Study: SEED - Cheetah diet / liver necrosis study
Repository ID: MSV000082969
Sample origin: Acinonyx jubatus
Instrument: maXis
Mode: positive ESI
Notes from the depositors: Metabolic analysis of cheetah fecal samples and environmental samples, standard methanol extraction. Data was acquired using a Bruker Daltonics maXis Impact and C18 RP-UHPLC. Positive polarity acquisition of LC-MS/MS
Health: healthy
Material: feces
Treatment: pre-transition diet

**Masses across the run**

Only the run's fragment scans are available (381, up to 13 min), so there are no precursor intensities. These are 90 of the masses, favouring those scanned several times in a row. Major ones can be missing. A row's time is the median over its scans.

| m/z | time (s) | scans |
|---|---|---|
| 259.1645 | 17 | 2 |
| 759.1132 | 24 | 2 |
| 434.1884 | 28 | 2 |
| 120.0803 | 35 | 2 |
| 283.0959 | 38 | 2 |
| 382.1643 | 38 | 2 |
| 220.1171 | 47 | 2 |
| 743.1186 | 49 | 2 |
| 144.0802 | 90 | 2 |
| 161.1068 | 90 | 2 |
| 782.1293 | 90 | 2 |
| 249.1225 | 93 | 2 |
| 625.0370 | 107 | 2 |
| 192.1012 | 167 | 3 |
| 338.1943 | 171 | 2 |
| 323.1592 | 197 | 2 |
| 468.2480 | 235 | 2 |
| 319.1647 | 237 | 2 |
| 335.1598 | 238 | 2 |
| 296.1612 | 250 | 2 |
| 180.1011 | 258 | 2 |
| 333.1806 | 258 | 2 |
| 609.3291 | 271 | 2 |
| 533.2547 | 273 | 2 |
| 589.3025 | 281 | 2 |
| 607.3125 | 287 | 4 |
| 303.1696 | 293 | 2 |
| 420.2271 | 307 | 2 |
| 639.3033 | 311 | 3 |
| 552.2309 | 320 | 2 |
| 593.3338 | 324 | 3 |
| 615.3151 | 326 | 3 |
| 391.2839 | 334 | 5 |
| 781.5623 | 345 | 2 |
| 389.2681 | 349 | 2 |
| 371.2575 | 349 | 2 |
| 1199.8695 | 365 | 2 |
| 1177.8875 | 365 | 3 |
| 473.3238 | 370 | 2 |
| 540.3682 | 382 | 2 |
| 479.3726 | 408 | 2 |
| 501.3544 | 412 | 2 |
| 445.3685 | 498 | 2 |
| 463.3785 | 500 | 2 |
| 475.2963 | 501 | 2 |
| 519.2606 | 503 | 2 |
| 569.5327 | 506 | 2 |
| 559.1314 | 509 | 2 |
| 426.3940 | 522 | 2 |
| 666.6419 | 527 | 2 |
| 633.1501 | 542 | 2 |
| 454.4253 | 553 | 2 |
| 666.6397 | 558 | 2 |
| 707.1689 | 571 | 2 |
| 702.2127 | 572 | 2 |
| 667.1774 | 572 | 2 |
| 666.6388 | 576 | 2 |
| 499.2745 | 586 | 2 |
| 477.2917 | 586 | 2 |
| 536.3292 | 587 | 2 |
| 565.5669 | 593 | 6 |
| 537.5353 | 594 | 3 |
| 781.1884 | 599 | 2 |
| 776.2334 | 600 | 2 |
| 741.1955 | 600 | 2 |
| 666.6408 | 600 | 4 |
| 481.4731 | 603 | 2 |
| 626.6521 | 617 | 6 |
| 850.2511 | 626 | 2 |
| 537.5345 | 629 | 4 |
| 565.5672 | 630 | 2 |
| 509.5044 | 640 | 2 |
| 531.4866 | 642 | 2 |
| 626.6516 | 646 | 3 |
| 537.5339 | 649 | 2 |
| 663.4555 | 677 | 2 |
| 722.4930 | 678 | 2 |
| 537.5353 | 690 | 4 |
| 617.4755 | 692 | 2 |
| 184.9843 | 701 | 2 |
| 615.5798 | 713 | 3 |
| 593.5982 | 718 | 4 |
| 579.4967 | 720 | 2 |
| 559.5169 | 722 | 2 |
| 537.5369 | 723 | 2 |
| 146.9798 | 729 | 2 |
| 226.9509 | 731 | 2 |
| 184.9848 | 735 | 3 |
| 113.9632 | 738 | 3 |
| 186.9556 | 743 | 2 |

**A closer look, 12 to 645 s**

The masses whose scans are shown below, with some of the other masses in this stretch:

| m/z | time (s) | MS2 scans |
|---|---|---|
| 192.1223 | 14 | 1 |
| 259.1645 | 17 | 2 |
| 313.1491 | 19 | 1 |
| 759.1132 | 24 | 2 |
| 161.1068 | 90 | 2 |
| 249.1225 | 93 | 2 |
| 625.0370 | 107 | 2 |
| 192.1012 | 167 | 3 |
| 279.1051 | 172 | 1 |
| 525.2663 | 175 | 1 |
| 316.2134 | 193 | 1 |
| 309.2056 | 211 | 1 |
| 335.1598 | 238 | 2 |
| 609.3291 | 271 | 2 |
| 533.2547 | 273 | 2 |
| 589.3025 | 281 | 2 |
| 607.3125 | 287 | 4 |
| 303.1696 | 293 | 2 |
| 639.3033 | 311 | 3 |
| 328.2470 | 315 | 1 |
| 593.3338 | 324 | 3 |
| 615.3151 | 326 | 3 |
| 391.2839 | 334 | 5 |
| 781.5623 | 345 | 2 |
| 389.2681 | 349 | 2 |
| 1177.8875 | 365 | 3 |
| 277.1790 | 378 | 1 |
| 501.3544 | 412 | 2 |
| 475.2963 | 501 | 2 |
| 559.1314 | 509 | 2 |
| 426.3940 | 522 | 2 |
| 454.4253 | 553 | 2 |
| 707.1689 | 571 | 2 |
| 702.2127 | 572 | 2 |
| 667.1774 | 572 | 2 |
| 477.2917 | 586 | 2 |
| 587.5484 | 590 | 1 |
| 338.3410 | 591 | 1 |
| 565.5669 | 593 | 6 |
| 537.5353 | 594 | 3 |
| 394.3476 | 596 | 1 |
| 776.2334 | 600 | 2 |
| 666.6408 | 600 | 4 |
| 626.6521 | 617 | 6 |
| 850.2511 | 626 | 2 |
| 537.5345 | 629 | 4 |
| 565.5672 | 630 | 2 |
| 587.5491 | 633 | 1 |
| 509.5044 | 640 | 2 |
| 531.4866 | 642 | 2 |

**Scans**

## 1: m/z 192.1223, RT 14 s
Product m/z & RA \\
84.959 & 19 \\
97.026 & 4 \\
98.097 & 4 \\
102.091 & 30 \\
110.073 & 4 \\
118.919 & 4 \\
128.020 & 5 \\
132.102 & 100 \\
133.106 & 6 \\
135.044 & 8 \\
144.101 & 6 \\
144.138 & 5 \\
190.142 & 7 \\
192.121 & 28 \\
C8H18NO4+; most likely C8H17NO4 as [M+H]+. No structure assigned.
Peak formulas, by exact mass: 192.121 C8H18NO4+ (precursor); 144.101 C7H14NO2+ (loss of CH4O2); 132.102 C6H14NO2+ (loss of C2H4O2); 102.091 C5H12NO+ (loss of C3H6O3)

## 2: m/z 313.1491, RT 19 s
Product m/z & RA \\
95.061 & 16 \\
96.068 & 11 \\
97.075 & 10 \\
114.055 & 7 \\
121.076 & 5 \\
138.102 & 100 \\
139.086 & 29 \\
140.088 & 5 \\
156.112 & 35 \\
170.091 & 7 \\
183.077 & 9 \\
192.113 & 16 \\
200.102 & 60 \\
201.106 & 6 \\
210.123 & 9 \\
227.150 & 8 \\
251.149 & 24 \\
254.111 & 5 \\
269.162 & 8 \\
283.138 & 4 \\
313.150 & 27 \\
By mass alone: 170.091 C7H12N3O2+, 156.112 C7H14N3O+, 138.102 C7H12N3+, 114.055 C5H8NO2+.

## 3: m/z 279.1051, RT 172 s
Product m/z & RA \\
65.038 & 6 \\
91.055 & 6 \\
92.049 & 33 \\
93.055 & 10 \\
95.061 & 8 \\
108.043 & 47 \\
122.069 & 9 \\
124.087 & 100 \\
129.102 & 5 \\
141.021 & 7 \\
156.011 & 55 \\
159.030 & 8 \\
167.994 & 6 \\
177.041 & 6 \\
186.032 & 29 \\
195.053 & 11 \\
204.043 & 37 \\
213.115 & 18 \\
By mass alone: 129.102 C6H13N2O+, 95.061 C5H7N2+, 92.049 C6H6N+, 91.055 C7H7+, 65.038 C5H5+.

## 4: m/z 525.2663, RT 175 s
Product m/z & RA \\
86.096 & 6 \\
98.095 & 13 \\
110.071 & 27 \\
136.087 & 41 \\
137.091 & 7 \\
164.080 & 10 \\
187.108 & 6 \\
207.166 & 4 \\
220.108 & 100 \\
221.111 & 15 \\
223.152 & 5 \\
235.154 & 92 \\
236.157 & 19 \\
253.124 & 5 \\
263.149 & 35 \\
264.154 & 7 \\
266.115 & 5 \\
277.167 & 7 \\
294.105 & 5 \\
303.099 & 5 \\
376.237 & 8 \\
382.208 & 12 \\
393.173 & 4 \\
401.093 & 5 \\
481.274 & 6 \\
By mass alone: 98.095 C6H12N+, 86.096 C5H12N+.

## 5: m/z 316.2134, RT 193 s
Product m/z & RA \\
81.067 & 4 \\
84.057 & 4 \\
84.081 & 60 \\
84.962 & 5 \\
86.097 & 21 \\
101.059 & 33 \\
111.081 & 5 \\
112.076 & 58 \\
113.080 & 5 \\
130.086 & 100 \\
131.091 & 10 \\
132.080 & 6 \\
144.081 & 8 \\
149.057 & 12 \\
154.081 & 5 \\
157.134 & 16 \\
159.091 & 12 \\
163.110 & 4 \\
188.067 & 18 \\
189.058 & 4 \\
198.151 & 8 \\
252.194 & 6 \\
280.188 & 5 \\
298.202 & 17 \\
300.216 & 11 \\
Best ion formula, uncertain: C16H30NO5+.
Peak formulas, by exact mass: 252.194 C15H26NO2+ (loss of CH2O2 + H2O); 163.110 C11H15O+; 144.081 C10H10N+; 132.080 C9H10N+; 130.086 C6H12NO2+; 112.076 C6H10NO+; 101.059 C5H9O2+; 84.081 C5H10N+

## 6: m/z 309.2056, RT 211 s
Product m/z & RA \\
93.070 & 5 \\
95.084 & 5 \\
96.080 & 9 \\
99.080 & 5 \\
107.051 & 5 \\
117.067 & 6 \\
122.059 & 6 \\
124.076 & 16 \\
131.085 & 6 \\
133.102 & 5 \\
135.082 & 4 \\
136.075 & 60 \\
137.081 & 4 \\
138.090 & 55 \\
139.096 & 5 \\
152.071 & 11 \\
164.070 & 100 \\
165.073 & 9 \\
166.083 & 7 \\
Best ion formula, uncertain: C18H29O4+. The call may need more than this one scan. Some main peaks are unassigned, so the spectrum may be mixed.

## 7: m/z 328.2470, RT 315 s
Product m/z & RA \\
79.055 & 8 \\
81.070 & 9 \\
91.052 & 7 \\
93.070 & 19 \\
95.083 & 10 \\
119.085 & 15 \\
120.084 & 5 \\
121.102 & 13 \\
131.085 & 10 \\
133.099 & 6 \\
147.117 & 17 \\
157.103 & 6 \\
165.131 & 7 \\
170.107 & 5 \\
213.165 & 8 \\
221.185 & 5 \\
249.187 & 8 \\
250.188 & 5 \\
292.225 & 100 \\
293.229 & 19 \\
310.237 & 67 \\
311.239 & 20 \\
Tentatively the lipid NAE 16:2;O2 (C18H33NO4, [M+H]+).
Peak formulas, by exact mass: 310.237 C18H32NO3+ (loss of H2O); 292.225 C18H30NO2+ (loss of 2 H2O); 147.117 C11H15+; 131.085 C10H11+; 121.102 C9H13+; 119.085 C9H11+; 93.070 C7H9+; 81.070 C6H9+; 79.055 C6H7+

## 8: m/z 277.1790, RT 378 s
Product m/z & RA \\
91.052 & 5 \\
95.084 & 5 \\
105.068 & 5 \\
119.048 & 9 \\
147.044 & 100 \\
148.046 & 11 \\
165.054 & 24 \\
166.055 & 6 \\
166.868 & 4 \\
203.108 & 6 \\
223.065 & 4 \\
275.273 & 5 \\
Best ion formula, uncertain: C17H25O3+. The call may need more than this one scan.
Peak formulas, by exact mass: 165.054 C9H9O3+; 147.044 C9H7O2+; 119.048 C8H7O+

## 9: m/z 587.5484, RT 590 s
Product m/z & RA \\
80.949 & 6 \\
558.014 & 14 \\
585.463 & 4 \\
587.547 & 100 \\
The ion is C36H72N2NaO2+. This ion alone may not settle the call.

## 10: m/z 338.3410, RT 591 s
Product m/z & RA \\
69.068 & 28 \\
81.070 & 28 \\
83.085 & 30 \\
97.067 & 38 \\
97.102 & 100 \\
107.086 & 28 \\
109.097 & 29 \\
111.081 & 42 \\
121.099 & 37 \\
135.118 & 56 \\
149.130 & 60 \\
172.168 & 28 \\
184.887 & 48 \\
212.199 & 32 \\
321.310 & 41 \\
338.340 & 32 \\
The ion is C22H44NO+. A better scan would help confirm this.

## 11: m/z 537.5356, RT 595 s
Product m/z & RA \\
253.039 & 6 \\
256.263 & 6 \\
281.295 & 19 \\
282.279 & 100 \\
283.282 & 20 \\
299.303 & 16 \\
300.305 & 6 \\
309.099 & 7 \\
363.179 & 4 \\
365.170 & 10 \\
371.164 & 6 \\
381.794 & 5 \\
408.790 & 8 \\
Tentatively N-[2-(hexadecanoylamino)ethyl]hexadecanamide, CCCCCCCCCCCCCCCC(=O)NCCNC(=O)CCCCCCCCCCCCCCC or a related isomer (C34H68N2O2, [M+H]+). A better scan would help confirm this.
Peak formulas, by exact mass: 299.303 C18H39N2O+; 282.279 C18H36NO+; 281.295 C18H37N2+; 256.263 C16H34NO+

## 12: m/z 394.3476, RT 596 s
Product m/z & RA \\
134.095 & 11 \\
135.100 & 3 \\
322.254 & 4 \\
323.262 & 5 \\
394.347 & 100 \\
The ion is C28H44N+. A better scan would help confirm this.

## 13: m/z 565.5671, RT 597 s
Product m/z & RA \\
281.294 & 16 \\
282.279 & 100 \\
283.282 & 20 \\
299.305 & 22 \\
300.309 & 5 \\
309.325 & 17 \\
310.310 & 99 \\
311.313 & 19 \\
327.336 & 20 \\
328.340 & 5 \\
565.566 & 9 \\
[M+H]+ of C36H72N2O2; probably N-[2-(hexadecanoylamino)ethyl]octadecanamide, CCCCCCCCCCCCCCCCCC(=O)NCCNC(=O)CCCCCCCCCCCCCCC or a near isomer. Class: Fatty Acyls.
Peak formulas, by exact mass: 565.566 C36H73N2O2+ (precursor); 327.336 C20H43N2O+; 310.310 C20H40NO+; 309.325 C20H41N2+; 299.305 C18H39N2O+; 282.279 C18H36NO+; 281.294 C18H37N2+

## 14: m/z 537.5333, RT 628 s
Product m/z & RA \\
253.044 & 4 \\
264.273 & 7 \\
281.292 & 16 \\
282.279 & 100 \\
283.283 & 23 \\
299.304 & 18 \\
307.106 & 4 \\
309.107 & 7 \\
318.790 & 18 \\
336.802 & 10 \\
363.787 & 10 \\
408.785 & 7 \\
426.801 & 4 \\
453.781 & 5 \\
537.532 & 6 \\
Tentatively N-[2-(hexadecanoylamino)ethyl]hexadecanamide, CCCCCCCCCCCCCCCC(=O)NCCNC(=O)CCCCCCCCCCCCCCC or a related isomer (C34H68N2O2, [M+H]+). Class: Fatty Acyls.
Peak formulas, by exact mass: 537.532 C34H69N2O2+ (precursor); 299.304 C18H39N2O+; 282.279 C18H36NO+

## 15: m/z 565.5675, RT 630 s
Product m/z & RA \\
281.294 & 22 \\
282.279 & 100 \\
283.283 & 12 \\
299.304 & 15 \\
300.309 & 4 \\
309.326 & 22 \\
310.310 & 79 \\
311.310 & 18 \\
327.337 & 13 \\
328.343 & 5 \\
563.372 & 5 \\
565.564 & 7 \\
[M+H]+ of C36H72N2O2; probably N-[2-(hexadecanoylamino)ethyl]octadecanamide, CCCCCCCCCCCCCCCCCC(=O)NCCNC(=O)CCCCCCCCCCCCCCC or a near isomer. Class: Fatty Acyls.
Peak formulas, by exact mass: 565.564 C36H73N2O2+ (precursor); 327.337 C20H43N2O+; 310.310 C20H40NO+; 309.326 C20H41N2+; 299.304 C18H39N2O+; 282.279 C18H36NO+; 281.294 C18H37N2+

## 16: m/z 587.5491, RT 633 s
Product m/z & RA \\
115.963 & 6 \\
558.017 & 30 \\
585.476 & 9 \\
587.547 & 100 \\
Appears at about the same time as scan 15, and the two masses fit one molecule, C36H72N2O2, as [M+H]+ there and [M+Na]+ here. Going by this scan only: Reads as inorganic or metal-containing ion. A better scan would help confirm this.

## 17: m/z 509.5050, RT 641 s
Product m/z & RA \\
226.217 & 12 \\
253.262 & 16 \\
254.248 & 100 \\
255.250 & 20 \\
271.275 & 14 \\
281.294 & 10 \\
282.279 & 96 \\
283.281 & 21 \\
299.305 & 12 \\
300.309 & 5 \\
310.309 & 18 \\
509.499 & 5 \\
Tentatively N-[2-(tetradecanoylamino)ethyl]hexadecanamide, CCCCCCCCCCCCCCCC(=O)NCCNC(=O)CCCCCCCCCCCCC or a related isomer (C32H64N2O2, [M+H]+).
Peak formulas, by exact mass: 509.499 C32H65N2O2+ (precursor); 310.309 C20H40NO+; 299.305 C18H39N2O+; 282.279 C18H36NO+; 281.294 C18H37N2+; 271.275 C16H35N2O+; 254.248 C16H32NO+; 253.262 C16H33N2+; 226.217 C14H28NO+

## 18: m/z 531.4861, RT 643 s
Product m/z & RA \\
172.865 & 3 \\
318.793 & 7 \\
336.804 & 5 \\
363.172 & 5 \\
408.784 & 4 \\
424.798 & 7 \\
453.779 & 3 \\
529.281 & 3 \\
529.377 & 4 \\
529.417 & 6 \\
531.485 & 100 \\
Elutes with scan 17, and together they fit one molecule, C32H64N2O2, as [M+H]+ there and [M+Na]+ here. So this ion is probably C32H64N2NaO2+.

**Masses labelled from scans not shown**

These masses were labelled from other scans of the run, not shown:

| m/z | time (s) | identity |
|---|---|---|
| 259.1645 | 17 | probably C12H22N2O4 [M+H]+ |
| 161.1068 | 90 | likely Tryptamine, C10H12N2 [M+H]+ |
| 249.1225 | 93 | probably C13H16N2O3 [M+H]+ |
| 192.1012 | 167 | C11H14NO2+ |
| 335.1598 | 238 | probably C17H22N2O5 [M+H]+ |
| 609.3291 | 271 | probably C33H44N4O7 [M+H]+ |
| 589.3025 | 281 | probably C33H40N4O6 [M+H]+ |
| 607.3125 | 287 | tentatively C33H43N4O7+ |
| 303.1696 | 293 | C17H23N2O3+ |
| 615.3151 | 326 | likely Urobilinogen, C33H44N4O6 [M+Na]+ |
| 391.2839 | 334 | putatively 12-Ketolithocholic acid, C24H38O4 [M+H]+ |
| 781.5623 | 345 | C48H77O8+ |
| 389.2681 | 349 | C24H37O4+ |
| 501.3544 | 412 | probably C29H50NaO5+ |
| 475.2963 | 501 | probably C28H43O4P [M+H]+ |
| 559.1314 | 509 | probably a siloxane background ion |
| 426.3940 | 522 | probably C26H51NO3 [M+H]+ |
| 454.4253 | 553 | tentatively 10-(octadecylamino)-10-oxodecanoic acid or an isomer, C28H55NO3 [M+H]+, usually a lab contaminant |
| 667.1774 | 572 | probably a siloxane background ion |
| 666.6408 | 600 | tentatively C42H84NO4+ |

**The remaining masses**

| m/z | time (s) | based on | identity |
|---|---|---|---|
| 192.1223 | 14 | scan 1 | probably C8H17NO4 [M+H]+ |
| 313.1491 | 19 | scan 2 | no label |
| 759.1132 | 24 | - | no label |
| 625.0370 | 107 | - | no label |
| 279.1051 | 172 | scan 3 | no label |
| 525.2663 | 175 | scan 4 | no label |
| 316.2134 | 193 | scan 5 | tentatively C16H30NO5+ |
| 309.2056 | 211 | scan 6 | tentatively C18H29O4+ (the spectrum may be mixed) |
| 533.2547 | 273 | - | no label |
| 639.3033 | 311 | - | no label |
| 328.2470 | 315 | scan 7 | tentatively NAE 16:2;O2, C18H33NO4 [M+H]+ |
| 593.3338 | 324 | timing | probably [M+H]+ of the molecule that gives 615.3151 (likely Urobilinogen) |
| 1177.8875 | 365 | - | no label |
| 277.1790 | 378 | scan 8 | tentatively C17H25O3+ |
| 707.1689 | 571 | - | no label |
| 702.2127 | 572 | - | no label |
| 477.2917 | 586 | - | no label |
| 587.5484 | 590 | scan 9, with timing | probably [M+Na]+ of the molecule that gives 565.5669 (likely N-[2-(hexadecanoylamino)ethyl]octadecanamide or an isomer), usually a lab contaminant |
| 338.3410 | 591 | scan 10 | probably C22H44NO+ |
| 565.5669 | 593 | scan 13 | likely N-[2-(hexadecanoylamino)ethyl]octadecanamide or an isomer, C36H72N2O2 [M+H]+, usually a lab contaminant |
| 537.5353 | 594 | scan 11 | tentatively N-[2-(hexadecanoylamino)ethyl]hexadecanamide or an isomer, C34H68N2O2 [M+H]+, usually a lab contaminant |
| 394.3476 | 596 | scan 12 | probably C28H44N+ |
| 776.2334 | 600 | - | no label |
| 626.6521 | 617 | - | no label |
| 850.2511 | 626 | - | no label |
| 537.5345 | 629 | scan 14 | tentatively N-[2-(hexadecanoylamino)ethyl]hexadecanamide or an isomer, C34H68N2O2 [M+H]+, usually a lab contaminant |
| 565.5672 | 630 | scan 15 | likely N-[2-(hexadecanoylamino)ethyl]octadecanamide or an isomer, C36H72N2O2 [M+H]+, usually a lab contaminant |
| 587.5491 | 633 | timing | probably [M+Na]+ of the molecule that gives 565.5672 (likely N-[2-(hexadecanoylamino)ethyl]octadecanamide or an isomer), usually a lab contaminant |
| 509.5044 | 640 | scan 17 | tentatively N-[2-(tetradecanoylamino)ethyl]hexadecanamide or an isomer, C32H64N2O2 [M+H]+, usually a lab contaminant |
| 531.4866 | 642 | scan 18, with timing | probably [M+Na]+ of the molecule that gives 509.5044 (C32H64N2O2), usually a lab contaminant |

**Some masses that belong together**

- At 326 s, 2 masses probably come from one molecule, likely Urobilinogen (C33H44N4O6): 615.3151 [M+Na]+ and 593.3338 [M+H]+.
- At 593 s, 2 masses probably come from one molecule, likely N-[2-(hexadecanoylamino)ethyl]octadecanamide or an isomer (C36H72N2O2), usually a lab contaminant: 565.5669 [M+H]+ and 587.5484 [M+Na]+.
- At 630 s, 2 masses probably come from one molecule, likely N-[2-(hexadecanoylamino)ethyl]octadecanamide or an isomer (C36H72N2O2), usually a lab contaminant: 565.5672 [M+H]+ and 587.5491 [M+Na]+.
- At 640 s, 2 masses probably come from one molecule, tentatively N-[2-(tetradecanoylamino)ethyl]hexadecanamide or an isomer (C32H64N2O2), usually a lab contaminant: 509.5044 [M+H]+ and 531.4866 [M+Na]+.